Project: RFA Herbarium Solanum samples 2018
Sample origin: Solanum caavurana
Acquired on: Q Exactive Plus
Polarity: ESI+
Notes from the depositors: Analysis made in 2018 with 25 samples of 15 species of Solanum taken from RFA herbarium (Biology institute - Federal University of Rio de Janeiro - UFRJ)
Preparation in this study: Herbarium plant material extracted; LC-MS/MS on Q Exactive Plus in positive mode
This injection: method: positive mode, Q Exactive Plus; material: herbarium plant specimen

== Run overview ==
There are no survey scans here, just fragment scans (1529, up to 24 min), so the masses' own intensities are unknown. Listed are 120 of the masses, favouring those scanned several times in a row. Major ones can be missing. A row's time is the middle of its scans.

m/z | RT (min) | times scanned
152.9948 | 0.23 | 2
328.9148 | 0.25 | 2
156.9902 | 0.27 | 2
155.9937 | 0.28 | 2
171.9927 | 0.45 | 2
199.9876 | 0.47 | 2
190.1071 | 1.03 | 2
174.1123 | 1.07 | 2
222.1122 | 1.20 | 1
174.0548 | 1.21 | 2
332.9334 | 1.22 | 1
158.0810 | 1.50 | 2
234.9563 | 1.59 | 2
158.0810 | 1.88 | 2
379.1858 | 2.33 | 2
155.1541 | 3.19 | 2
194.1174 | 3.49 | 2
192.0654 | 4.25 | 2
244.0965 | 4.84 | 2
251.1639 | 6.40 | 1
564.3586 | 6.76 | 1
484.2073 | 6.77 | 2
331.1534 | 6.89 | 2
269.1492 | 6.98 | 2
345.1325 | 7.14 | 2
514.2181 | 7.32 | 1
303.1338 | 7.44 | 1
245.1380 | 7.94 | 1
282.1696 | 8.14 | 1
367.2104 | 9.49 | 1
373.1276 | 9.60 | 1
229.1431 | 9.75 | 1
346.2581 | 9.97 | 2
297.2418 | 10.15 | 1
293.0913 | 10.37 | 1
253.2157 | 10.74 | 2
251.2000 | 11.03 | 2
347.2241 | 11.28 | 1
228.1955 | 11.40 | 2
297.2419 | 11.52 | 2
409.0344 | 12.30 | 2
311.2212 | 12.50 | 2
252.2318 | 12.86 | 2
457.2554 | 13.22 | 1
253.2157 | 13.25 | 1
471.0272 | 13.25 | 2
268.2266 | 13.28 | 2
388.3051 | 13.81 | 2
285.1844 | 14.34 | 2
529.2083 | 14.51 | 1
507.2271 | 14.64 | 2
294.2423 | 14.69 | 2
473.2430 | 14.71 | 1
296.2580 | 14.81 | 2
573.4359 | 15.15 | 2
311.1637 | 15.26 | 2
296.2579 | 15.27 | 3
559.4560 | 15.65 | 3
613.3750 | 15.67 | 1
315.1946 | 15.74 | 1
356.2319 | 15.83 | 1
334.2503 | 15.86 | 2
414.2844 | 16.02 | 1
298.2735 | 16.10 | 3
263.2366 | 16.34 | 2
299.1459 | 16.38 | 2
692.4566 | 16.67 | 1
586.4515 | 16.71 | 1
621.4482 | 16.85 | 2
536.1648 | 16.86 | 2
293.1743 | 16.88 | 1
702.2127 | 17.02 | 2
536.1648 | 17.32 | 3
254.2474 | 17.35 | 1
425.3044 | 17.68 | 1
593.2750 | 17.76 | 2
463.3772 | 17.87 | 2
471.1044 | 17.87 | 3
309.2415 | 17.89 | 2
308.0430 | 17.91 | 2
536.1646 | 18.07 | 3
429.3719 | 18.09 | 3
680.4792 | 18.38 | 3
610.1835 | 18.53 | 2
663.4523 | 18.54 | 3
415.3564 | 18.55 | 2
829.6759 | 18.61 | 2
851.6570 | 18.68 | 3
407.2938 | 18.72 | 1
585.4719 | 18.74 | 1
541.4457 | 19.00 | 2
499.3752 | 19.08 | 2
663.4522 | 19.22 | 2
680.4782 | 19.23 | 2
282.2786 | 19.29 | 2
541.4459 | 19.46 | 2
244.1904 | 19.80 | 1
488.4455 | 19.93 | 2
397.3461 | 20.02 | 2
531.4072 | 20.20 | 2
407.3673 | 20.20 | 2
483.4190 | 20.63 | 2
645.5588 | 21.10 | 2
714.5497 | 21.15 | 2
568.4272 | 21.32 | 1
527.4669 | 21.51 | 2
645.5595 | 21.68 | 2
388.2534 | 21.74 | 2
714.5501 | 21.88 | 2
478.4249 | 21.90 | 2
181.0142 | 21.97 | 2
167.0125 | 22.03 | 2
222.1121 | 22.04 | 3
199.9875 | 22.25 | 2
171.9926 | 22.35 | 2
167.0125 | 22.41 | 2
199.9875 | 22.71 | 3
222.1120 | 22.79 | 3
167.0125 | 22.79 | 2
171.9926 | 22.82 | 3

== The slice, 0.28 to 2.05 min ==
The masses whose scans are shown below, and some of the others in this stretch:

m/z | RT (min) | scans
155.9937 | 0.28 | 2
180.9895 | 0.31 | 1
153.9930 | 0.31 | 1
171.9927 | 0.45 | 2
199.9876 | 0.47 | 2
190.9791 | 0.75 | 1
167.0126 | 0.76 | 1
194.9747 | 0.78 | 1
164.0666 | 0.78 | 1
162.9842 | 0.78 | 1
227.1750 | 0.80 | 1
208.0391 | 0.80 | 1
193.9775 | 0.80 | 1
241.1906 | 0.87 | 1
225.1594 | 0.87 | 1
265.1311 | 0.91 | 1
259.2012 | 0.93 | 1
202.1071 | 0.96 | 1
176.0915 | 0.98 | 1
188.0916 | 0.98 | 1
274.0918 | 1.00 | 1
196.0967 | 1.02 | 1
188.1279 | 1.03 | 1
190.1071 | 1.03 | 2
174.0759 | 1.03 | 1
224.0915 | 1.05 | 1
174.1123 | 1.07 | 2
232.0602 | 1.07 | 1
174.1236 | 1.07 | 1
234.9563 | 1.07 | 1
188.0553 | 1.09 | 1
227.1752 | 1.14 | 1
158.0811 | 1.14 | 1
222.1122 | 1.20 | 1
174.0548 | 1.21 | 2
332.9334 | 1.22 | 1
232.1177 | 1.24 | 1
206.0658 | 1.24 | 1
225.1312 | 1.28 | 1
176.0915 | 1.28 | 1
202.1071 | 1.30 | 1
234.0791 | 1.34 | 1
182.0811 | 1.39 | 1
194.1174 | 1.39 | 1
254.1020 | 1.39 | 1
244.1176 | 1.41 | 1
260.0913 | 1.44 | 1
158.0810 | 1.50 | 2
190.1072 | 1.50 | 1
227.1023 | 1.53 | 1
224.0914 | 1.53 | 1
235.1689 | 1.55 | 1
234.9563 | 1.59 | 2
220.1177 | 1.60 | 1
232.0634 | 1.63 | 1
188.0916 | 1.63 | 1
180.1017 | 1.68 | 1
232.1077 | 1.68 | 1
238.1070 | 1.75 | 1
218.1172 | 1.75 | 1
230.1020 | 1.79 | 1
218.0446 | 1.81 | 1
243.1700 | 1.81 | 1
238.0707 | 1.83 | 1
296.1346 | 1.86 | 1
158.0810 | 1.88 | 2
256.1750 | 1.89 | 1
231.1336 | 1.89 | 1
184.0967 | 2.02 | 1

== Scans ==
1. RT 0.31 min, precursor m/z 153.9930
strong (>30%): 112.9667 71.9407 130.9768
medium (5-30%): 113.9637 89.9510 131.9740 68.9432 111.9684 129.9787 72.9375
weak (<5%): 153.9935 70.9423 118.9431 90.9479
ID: Likely inorganic or metal-containing ion. (p = 0.80)

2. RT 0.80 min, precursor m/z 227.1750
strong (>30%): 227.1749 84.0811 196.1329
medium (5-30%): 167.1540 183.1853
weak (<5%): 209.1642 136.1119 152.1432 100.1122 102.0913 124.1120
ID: Composition C12H23N2O2+; not identified further. (p = 0.99).
Annotated peaks:
84.0811 = C5H10N+
136.1119 = C9H14N+
167.1540 = C10H19N2+
183.1853 = C11H23N2+
196.1329 = C11H18NO2+
209.1642 = C12H21N2O+
227.1749 = C12H23N2O2+ (precursor)

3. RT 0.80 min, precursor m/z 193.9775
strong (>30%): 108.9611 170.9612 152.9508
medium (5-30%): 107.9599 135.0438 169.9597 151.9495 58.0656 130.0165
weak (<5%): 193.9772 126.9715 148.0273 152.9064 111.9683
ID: Likely inorganic or metal-containing ion. (p = 0.80)

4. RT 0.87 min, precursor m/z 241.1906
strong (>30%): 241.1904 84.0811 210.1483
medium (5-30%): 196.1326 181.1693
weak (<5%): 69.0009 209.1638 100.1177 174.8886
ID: Composition C13H25N2O2+; not identified further. (p = 0.92).
Annotated peaks:
84.0811 = C5H10N+
181.1693 = C11H21N2+
196.1326 = C11H18NO2+
209.1638 = C12H21N2O+
210.1483 = C12H20NO2+
241.1904 = C13H25N2O2+ (precursor)

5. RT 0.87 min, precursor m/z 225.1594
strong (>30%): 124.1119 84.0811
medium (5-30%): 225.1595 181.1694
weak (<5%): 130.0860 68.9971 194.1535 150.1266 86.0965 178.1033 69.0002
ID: Composition C12H21N2O2+; not identified further. (p = 0.96).
Annotated peaks:
84.0811 = C5H10N+
124.1119 = C8H14N+
130.0860 = C6H12NO2+
181.1694 = C11H21N2+
225.1595 = C12H21N2O2+ (precursor)

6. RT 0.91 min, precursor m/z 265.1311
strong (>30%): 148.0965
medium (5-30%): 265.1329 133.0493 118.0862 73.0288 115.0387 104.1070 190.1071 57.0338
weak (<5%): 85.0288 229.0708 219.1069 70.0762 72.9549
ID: By mass alone: 148.0965 C6H14NO3+, 118.0862 C5H12NO2+, 115.0387 C5H7O3+, 104.1070 C5H14NO+, 73.0288 C3H5O2+, 57.0338 C3H5O+. Ranked ion formulas (unconfirmed): C10H22N2O4P+ 0.16.

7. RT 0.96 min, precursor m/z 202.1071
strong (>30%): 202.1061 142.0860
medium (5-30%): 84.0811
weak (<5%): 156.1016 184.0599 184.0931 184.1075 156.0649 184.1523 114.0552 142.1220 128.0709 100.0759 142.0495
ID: Composition C9H16NO4+; not identified further. (p = 1.00). Class: Carboxylic acids and derivatives.
Annotated peaks:
84.0811 = C5H10N+
142.0860 = C7H12NO2+
202.1061 = C9H16NO4+ (precursor)

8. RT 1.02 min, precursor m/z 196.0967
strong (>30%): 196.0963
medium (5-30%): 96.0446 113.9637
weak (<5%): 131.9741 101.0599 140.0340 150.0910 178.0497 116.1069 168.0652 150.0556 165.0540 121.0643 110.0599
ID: Composition C10H14NO3+; not identified further. (p = 0.99).
Annotated peaks:
96.0446 = C5H6NO+
101.0599 = C5H9O2+
110.0599 = C6H8NO+
121.0643 = C8H9O+
140.0340 = C6H6NO3+
150.0556 = C8H8NO2+
150.0910 = C9H12NO+
165.0540 = C9H9O3+
168.0652 = C8H10NO3+
196.0963 = C10H14NO3+ (precursor)

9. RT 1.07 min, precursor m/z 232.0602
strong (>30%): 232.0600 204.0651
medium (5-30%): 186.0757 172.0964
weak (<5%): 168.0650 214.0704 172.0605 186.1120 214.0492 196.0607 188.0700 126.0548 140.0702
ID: Level 4: C12H9NO4 | [M+H]+.
Annotated peaks:
204.0651 = C11H10NO3+
232.0600 = C12H10NO4+ (precursor)

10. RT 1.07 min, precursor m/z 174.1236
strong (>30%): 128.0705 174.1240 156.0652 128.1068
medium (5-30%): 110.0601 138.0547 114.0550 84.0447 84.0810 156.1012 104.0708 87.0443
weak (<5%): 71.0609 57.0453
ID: C7H16N3O2+; most likely C7H15N3O2 as [M+H]+. No structure assigned. (p = 0.81).
Annotated peaks:
57.0453 = C2H5N2+
71.0609 = C3H7N2+
84.0447 = C4H6NO+
84.0810 = C5H10N+
87.0443 = C4H7O2+
104.0708 = C4H10NO2+
110.0601 = C6H8NO+
114.0550 = C5H8NO2+
128.0705 = C6H10NO2+
174.1240 = C7H16N3O2+ (precursor)
Chance of each structure for C7H15N3O2 [M+H]+:
CN=C(NC)NCCCC(=O)O (in silico): 0.22
none of these: 0.78

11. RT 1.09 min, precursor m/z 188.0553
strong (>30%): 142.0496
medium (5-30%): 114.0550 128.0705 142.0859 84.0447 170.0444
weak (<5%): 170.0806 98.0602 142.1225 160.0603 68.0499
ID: C7H10NO5+; most likely C7H9NO5 as [M+H]+. No structure assigned. (p = 0.87). Class: Carboxylic acids and derivatives.
Annotated peaks:
84.0447 = C4H6NO+
114.0550 = C5H8NO2+
142.0496 = C6H8NO3+
170.0444 = C7H8NO4+
Chance of each structure for C7H9NO5 [M+H]+:
1-(carboxymethyl)-5-oxopyrrolidine-2-carboxylic acid, O=C(O)CN1C(=O)CCC1C(=O)O: 0.51
O=C(O)C(=O)C1CNC(C(=O)O)C1 (in silico): 0.04
none of these: 0.45

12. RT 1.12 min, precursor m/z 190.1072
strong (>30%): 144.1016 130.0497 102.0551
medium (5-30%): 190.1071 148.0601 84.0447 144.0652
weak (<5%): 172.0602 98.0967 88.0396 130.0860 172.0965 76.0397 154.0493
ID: Composition C8H16NO4+; not identified further. (p = 1.00). Class: Carboxylic acids and derivatives.
Annotated peaks:
84.0447 = C4H6NO+
98.0967 = C6H12N+
102.0551 = C4H8NO2+
130.0497 = C5H8NO3+
144.0652 = C6H10NO3+
144.1016 = C7H14NO2+
148.0601 = C5H10NO4+
190.1071 = C8H16NO4+ (precursor)

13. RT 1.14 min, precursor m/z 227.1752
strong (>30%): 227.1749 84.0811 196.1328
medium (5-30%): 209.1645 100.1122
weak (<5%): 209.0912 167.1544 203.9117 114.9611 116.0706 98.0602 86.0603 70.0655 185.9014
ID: Composition C12H23N2O2+; not identified further. (p = 0.99).
Annotated peaks:
84.0811 = C5H10N+
100.1122 = C6H14N+
196.1328 = C11H18NO2+
209.1645 = C12H21N2O+
227.1749 = C12H23N2O2+ (precursor)

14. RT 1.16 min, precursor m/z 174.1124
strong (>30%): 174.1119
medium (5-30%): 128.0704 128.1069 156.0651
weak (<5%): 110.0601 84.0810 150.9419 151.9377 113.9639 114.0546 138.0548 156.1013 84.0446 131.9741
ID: C8H16NO3+; most likely C8H15NO3 as [M+H]+. No structure assigned. (p = 0.93). Class: Carboxylic acids and derivatives.
Annotated peaks:
84.0446 = C4H6NO+
84.0810 = C5H10N+
110.0601 = C6H8NO+
114.0546 = C5H8NO2+
128.0704 = C6H10NO2+
128.1069 = C7H14NO+
156.1013 = C8H14NO2+
174.1119 = C8H16NO3+ (precursor)
Chance of each structure for C8H15NO3 [M+H]+:
1-(3-hydroxypropyl)pyrrolidine-2-carboxylic acid, O=C(O)C1CCCN1CCCO: 0.35
1-(1-hydroxypropan-2-yl)pyrrolidine-2-carboxylic acid, CC(CO)N1CCCC1C(=O)O: 0.04
none of these: 0.61

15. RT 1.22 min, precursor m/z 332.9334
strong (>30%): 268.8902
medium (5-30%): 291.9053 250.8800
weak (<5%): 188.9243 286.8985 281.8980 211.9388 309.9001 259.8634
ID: Likely inorganic or metal-containing ion. (p = 0.80)

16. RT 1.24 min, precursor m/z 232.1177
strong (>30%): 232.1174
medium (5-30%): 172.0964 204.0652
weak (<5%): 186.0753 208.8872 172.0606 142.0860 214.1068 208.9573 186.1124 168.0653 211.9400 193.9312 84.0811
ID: Composition C10H18NO5+; not identified further. (p = 0.95).
Annotated peaks:
142.0860 = C7H12NO2+
172.0606 = C7H10NO4+
172.0964 = C8H14NO3+
186.0753 = C8H12NO4+
186.1124 = C9H16NO3+
214.1068 = C10H16NO4+
232.1174 = C10H18NO5+ (precursor)

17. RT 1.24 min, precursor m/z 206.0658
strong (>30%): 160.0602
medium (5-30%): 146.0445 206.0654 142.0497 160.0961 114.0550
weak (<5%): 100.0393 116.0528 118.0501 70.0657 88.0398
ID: C7H12NO6+; most likely C7H11NO6 as [M+H]+. No structure assigned. (p = 0.98). Class: Carboxylic acids and derivatives.
Annotated peaks:
114.0550 = C5H8NO2+
142.0497 = C6H8NO3+
146.0445 = C5H8NO4+
160.0602 = C6H10NO4+
206.0654 = C7H12NO6+ (precursor)

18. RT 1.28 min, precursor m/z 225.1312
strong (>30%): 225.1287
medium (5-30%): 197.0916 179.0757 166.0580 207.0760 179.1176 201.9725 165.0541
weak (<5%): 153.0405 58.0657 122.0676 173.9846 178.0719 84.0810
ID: Ion formula probably C12H18NO3+. What was isolated is the M+1 isotope of that ion.

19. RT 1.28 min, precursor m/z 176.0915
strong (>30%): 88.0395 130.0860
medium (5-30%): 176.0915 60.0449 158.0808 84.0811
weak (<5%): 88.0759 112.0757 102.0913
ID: C7H14NO4+; most likely C7H13NO4 as [M+H]+. No structure assigned. (p = 0.98). Class: Carboxylic acids and derivatives.
Annotated peaks:
60.0449 = C2H6NO+
84.0811 = C5H10N+
88.0395 = C3H6NO2+
130.0860 = C6H12NO2+
158.0808 = C7H12NO3+
176.0915 = C7H14NO4+ (precursor)

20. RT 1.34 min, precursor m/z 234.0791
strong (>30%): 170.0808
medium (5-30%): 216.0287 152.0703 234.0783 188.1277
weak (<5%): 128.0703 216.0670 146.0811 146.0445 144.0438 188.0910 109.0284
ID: Best formula C9H15NO4S as [M+H]+; not identified further.
Annotated peaks:
152.0703 = C8H10NO2+
170.0808 = C8H12NO3+
234.0783 = C9H16NO4S+ (precursor)

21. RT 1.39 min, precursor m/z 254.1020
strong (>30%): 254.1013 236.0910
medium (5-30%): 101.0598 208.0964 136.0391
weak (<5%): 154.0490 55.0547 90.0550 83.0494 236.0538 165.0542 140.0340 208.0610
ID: C12H16NO5+; most likely C12H15NO5 as [M+H]+. No structure assigned. (p = 0.86).
Annotated peaks:
55.0547 = C4H7+
90.0550 = C3H8NO2+
101.0598 = C5H9O2+
136.0391 = C7H6NO2+
154.0490 = C7H8NO3+
208.0964 = C11H14NO3+
236.0910 = C12H14NO4+
254.1013 = C12H16NO5+ (precursor)

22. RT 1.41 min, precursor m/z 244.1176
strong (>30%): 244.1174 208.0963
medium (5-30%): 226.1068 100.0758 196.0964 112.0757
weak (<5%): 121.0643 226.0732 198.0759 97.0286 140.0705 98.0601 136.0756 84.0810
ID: Composition C11H18NO5+; not identified further. (p = 0.99). Class: Organooxygen compounds.
Annotated peaks:
97.0286 = C5H5O2+
100.0758 = C5H10NO+
112.0757 = C6H10NO+
121.0643 = C8H9O+
196.0964 = C10H14NO3+
198.0759 = C9H12NO4+
208.0963 = C11H14NO3+
226.1068 = C11H16NO4+
244.1174 = C11H18NO5+ (precursor)
Chance of each structure for C11H19NO6 [M+H-H2O]+:
O=C1CCCCN1CC1(O)OC(CO)C(O)C1O (in silico): 0.09
O=C1CCCCN1CC1(O)OCC(O)C(O)C1O (in silico): 0.04
none of these: 0.87

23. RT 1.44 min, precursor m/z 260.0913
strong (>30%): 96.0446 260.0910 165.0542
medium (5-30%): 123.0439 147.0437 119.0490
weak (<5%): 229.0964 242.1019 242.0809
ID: C14H14NO4+; most likely C14H14NO4 as [M]+. No structure assigned. (p = 0.91).
Annotated peaks:
96.0446 = C5H6NO+
119.0490 = C8H7O+
123.0439 = C7H7O2+
147.0437 = C9H7O2+
165.0542 = C9H9O3+
260.0910 = C14H14NO4+ (precursor)
Chance of each structure for C14H14NO4 [M]+:
O=C(O)C(Cc1ccc(O)cc1)[n+]1cccc(O)c1 (in silico): 0.21
none of these: 0.79

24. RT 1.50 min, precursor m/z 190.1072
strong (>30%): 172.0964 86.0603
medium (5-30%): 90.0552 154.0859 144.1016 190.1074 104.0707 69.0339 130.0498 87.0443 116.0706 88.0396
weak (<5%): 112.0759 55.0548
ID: Composition C8H16NO4+; not identified further. (p = 1.00).
Annotated peaks:
69.0339 = C4H5O+
86.0603 = C4H8NO+
87.0443 = C4H7O2+
88.0396 = C3H6NO2+
90.0552 = C3H8NO2+
104.0707 = C4H10NO2+
116.0706 = C5H10NO2+
130.0498 = C5H8NO3+
144.1016 = C7H14NO2+
154.0859 = C8H12NO2+
172.0964 = C8H14NO3+
190.1074 = C8H16NO4+ (precursor)

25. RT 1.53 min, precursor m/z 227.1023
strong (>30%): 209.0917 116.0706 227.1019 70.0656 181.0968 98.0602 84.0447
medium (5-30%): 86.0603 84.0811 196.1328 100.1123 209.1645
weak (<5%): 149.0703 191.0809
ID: [M+H]+ of C10H14N2O4; a weak lead is PyroGlu-Pro, O=C1CCC(C(=O)N2CCCC2C(=O)O)N1 or something close to it. (p = 0.55). Class: Carboxylic acids and derivatives.
Annotated peaks:
70.0656 = C4H8N+
84.0447 = C4H6NO+
84.0811 = C5H10N+
86.0603 = C4H8NO+
98.0602 = C5H8NO+
116.0706 = C5H10NO2+
181.0968 = C9H13N2O2+
209.0917 = C10H13N2O3+
227.1019 = C10H15N2O4+ (precursor)

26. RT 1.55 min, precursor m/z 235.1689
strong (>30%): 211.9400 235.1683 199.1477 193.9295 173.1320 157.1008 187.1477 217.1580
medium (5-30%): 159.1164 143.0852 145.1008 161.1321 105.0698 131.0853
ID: Composition C15H23O2+; not identified further. (p = 0.99).
Annotated peaks:
105.0698 = C8H9+
131.0853 = C10H11+
145.1008 = C11H13+
157.1008 = C12H13+
159.1164 = C12H15+
161.1321 = C12H17+
173.1320 = C13H17+
187.1477 = C14H19+
199.1477 = C15H19+
217.1580 = C15H21O+
235.1683 = C15H23O2+ (precursor)

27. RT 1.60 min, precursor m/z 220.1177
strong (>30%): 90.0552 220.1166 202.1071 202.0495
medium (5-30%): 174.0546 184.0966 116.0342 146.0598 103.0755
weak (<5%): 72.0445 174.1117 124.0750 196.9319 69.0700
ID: [M+H]+ of C9H17NO5; probably pantothenic acid, CC(C)(CO)C(O)C(=O)NCCC(=O)O or a near isomer. (p = 0.76).
Annotated peaks:
72.0445 = C3H6NO+
90.0552 = C3H8NO2+
103.0755 = C5H11O2+
116.0342 = C4H6NO3+
174.1117 = C8H16NO3+
184.0966 = C9H14NO3+
202.1071 = C9H16NO4+
220.1166 = C9H18NO5+ (precursor)
Chance of each structure for C9H17NO5 [M+H]+:
pantothenic acid, CC(C)(CO)C(O)C(=O)NCCC(=O)O: 0.48
3-[(2,4-dihydroxy-4-methylpentanoyl)amino]propanoic acid, CC(C)(O)CC(O)C(=O)NCCC(=O)O: 0.04
CC(C)(CO)C(O)C(=O)OCCC(N)=O: 0.03
none of these: 0.45

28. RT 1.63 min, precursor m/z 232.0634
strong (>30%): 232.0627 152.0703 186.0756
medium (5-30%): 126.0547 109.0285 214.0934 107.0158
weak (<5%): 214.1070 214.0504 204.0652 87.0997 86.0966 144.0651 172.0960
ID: C9H14NO4S+; most likely C9H13NO4S as [M+H]+. No structure assigned. (p = 0.75).
Annotated peaks:
107.0158 = C3H7O2S+
109.0285 = C6H5O2+
126.0547 = C6H8NO2+
152.0703 = C8H10NO2+
186.0756 = C8H12NO4+
232.0627 = C9H14NO4S+ (precursor)

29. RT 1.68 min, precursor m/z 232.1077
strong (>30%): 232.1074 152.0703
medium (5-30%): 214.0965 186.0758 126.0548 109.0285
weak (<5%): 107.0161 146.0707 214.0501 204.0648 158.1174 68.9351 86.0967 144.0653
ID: Ion formula probably C12H14N3O2+. (p = 0.74).
Annotated peaks:
109.0285 = C6H5O2+
126.0548 = C6H8NO2+
146.0707 = C8H8N3+
152.0703 = C8H10NO2+
214.0965 = C12H12N3O+
232.1074 = C12H14N3O2+ (precursor)

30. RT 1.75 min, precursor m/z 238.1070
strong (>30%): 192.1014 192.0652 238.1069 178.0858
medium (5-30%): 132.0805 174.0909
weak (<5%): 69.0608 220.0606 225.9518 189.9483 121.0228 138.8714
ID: C12H16NO4+; most likely C12H15NO4 as [M+H]+. No structure assigned. (p = 0.97). Class: Carboxylic acids and derivatives.
Annotated peaks:
132.0805 = C9H10N+
174.0909 = C11H12NO+
178.0858 = C10H12NO2+
192.0652 = C10H10NO3+
192.1014 = C11H14NO2+
238.1069 = C12H16NO4+ (precursor)
Chance of each structure for C12H15NO4 [M+H]+:
2-(2-carboxyethylamino)-3-phenylpropanoic acid, O=C(O)CCNC(Cc1ccccc1)C(=O)O (in silico): 0.22
none of these: 0.78

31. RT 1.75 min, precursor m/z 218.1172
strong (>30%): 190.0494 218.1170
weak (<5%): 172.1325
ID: Ion formula probably C13H16NO2+.

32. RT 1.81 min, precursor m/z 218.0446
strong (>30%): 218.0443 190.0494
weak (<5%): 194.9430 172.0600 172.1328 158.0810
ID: C11H8NO4+; most likely C11H7NO4 as [M+H]+. No structure assigned. (p = 0.70).
Annotated peaks:
190.0494 = C10H8NO3+
218.0443 = C11H8NO4+ (precursor)

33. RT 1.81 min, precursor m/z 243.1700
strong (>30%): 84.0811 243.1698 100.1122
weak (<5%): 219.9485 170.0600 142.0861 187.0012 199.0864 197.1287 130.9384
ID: C12H23N2O3+; most likely C12H22N2O3 as [M+H]+. No structure assigned. (p = 0.85). Class: Carboxylic acids and derivatives.
Annotated peaks:
84.0811 = C5H10N+
100.1122 = C6H14N+
243.1698 = C12H23N2O3+ (precursor)

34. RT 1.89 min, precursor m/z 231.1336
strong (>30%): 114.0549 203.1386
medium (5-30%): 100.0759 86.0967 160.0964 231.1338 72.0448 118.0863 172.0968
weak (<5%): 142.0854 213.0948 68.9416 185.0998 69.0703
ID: C10H19N2O4+; most likely C10H18N2O4 as [M+H]+. No structure assigned. (p = 0.94).
Annotated peaks:
72.0448 = C3H6NO+
86.0967 = C5H12N+
100.0759 = C5H10NO+
114.0549 = C5H8NO2+
118.0863 = C5H12NO2+
160.0964 = C7H14NO3+
172.0968 = C8H14NO3+
203.1386 = C9H19N2O3+
231.1338 = C10H19N2O4+ (precursor)
Chance of each structure for C10H18N2O4 [M+H]+:
2-(3-acetamidopropanoylamino)-3-methylbutanoic acid, CC(=O)NCCC(=O)NC(C(=O)O)C(C)C (in silico): 0.10
none of these: 0.90

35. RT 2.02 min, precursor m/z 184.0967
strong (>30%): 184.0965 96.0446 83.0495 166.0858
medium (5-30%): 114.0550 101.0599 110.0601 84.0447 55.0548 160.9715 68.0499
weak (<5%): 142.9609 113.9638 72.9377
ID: Composition C9H14NO3+; not identified further. (p = 0.99).
Annotated peaks:
55.0548 = C4H7+
68.0499 = C4H6N+
83.0495 = C5H7O+
84.0447 = C4H6NO+
96.0446 = C5H6NO+
101.0599 = C5H9O2+
110.0601 = C6H8NO+
114.0550 = C5H8NO2+
166.0858 = C9H12NO2+
184.0965 = C9H14NO3+ (precursor)

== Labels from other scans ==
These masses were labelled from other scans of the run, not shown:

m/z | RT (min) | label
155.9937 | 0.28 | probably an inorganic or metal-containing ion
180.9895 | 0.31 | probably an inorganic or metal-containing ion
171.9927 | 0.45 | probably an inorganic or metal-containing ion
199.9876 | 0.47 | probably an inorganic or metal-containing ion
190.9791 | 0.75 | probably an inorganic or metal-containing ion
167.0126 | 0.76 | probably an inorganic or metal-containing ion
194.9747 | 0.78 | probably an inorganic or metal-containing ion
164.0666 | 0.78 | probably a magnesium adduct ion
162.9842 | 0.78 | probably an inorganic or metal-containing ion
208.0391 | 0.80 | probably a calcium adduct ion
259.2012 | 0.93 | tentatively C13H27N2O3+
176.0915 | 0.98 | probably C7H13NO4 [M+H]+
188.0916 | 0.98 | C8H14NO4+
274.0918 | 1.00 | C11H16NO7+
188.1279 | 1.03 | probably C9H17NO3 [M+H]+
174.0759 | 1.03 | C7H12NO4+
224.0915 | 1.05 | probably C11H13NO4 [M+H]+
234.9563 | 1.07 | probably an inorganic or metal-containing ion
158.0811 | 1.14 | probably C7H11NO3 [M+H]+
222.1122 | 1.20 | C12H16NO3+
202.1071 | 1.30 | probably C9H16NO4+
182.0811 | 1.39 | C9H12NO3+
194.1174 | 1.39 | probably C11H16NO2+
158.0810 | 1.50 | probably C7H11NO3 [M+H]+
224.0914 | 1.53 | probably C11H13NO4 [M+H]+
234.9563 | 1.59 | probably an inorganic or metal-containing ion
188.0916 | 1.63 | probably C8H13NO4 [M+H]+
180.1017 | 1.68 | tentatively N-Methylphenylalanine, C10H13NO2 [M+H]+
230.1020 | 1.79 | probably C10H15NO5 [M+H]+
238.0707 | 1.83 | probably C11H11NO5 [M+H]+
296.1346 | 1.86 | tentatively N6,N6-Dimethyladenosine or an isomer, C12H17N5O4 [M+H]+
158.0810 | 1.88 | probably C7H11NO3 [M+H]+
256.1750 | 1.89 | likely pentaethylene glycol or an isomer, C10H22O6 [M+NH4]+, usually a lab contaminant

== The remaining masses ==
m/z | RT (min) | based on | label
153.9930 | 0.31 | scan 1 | probably an inorganic or metal-containing ion
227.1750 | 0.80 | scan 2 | C12H23N2O2+
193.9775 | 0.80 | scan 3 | probably an inorganic or metal-containing ion
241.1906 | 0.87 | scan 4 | C13H25N2O2+
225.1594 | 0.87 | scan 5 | C12H21N2O2+
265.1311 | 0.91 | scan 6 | unknown
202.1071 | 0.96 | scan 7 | C9H16NO4+
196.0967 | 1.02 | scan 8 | C10H14NO3+
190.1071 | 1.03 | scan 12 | C8H16NO4+
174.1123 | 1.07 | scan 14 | probably C8H15NO3 [M+H]+
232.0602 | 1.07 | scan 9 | probably C12H9NO4 [M+H]+
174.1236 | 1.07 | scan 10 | probably C7H15N3O2 [M+H]+
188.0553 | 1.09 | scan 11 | probably C7H9NO5 [M+H]+
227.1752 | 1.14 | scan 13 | C12H23N2O2+
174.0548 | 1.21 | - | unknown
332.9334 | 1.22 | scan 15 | probably an inorganic or metal-containing ion
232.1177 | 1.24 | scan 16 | C10H18NO5+
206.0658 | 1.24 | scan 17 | probably C7H11NO6 [M+H]+
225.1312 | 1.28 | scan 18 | perhaps an isotope peak of C12H18NO3+
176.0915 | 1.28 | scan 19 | probably C7H13NO4 [M+H]+
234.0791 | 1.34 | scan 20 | probably C9H15NO4S [M+H]+
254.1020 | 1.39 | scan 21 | probably C12H15NO5 [M+H]+
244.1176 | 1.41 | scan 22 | C11H18NO5+
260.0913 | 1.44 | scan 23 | probably C14H14NO4 [M]+
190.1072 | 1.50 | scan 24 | C8H16NO4+
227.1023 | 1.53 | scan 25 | tentatively PyroGlu-Pro or an isomer, C10H14N2O4 [M+H]+
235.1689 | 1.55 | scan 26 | C15H23O2+
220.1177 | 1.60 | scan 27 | likely pantothenic acid or an isomer, C9H17NO5 [M+H]+
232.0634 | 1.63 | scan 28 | probably C9H13NO4S [M+H]+
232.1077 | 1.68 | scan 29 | tentatively C12H14N3O2+
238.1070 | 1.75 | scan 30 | probably C12H15NO4 [M+H]+
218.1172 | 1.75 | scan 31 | tentatively C13H16NO2+
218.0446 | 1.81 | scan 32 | probably C11H7NO4 [M+H]+
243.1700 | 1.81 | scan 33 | probably C12H22N2O3 [M+H]+
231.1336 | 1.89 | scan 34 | probably C10H18N2O4 [M+H]+
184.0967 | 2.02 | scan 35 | C9H14NO3+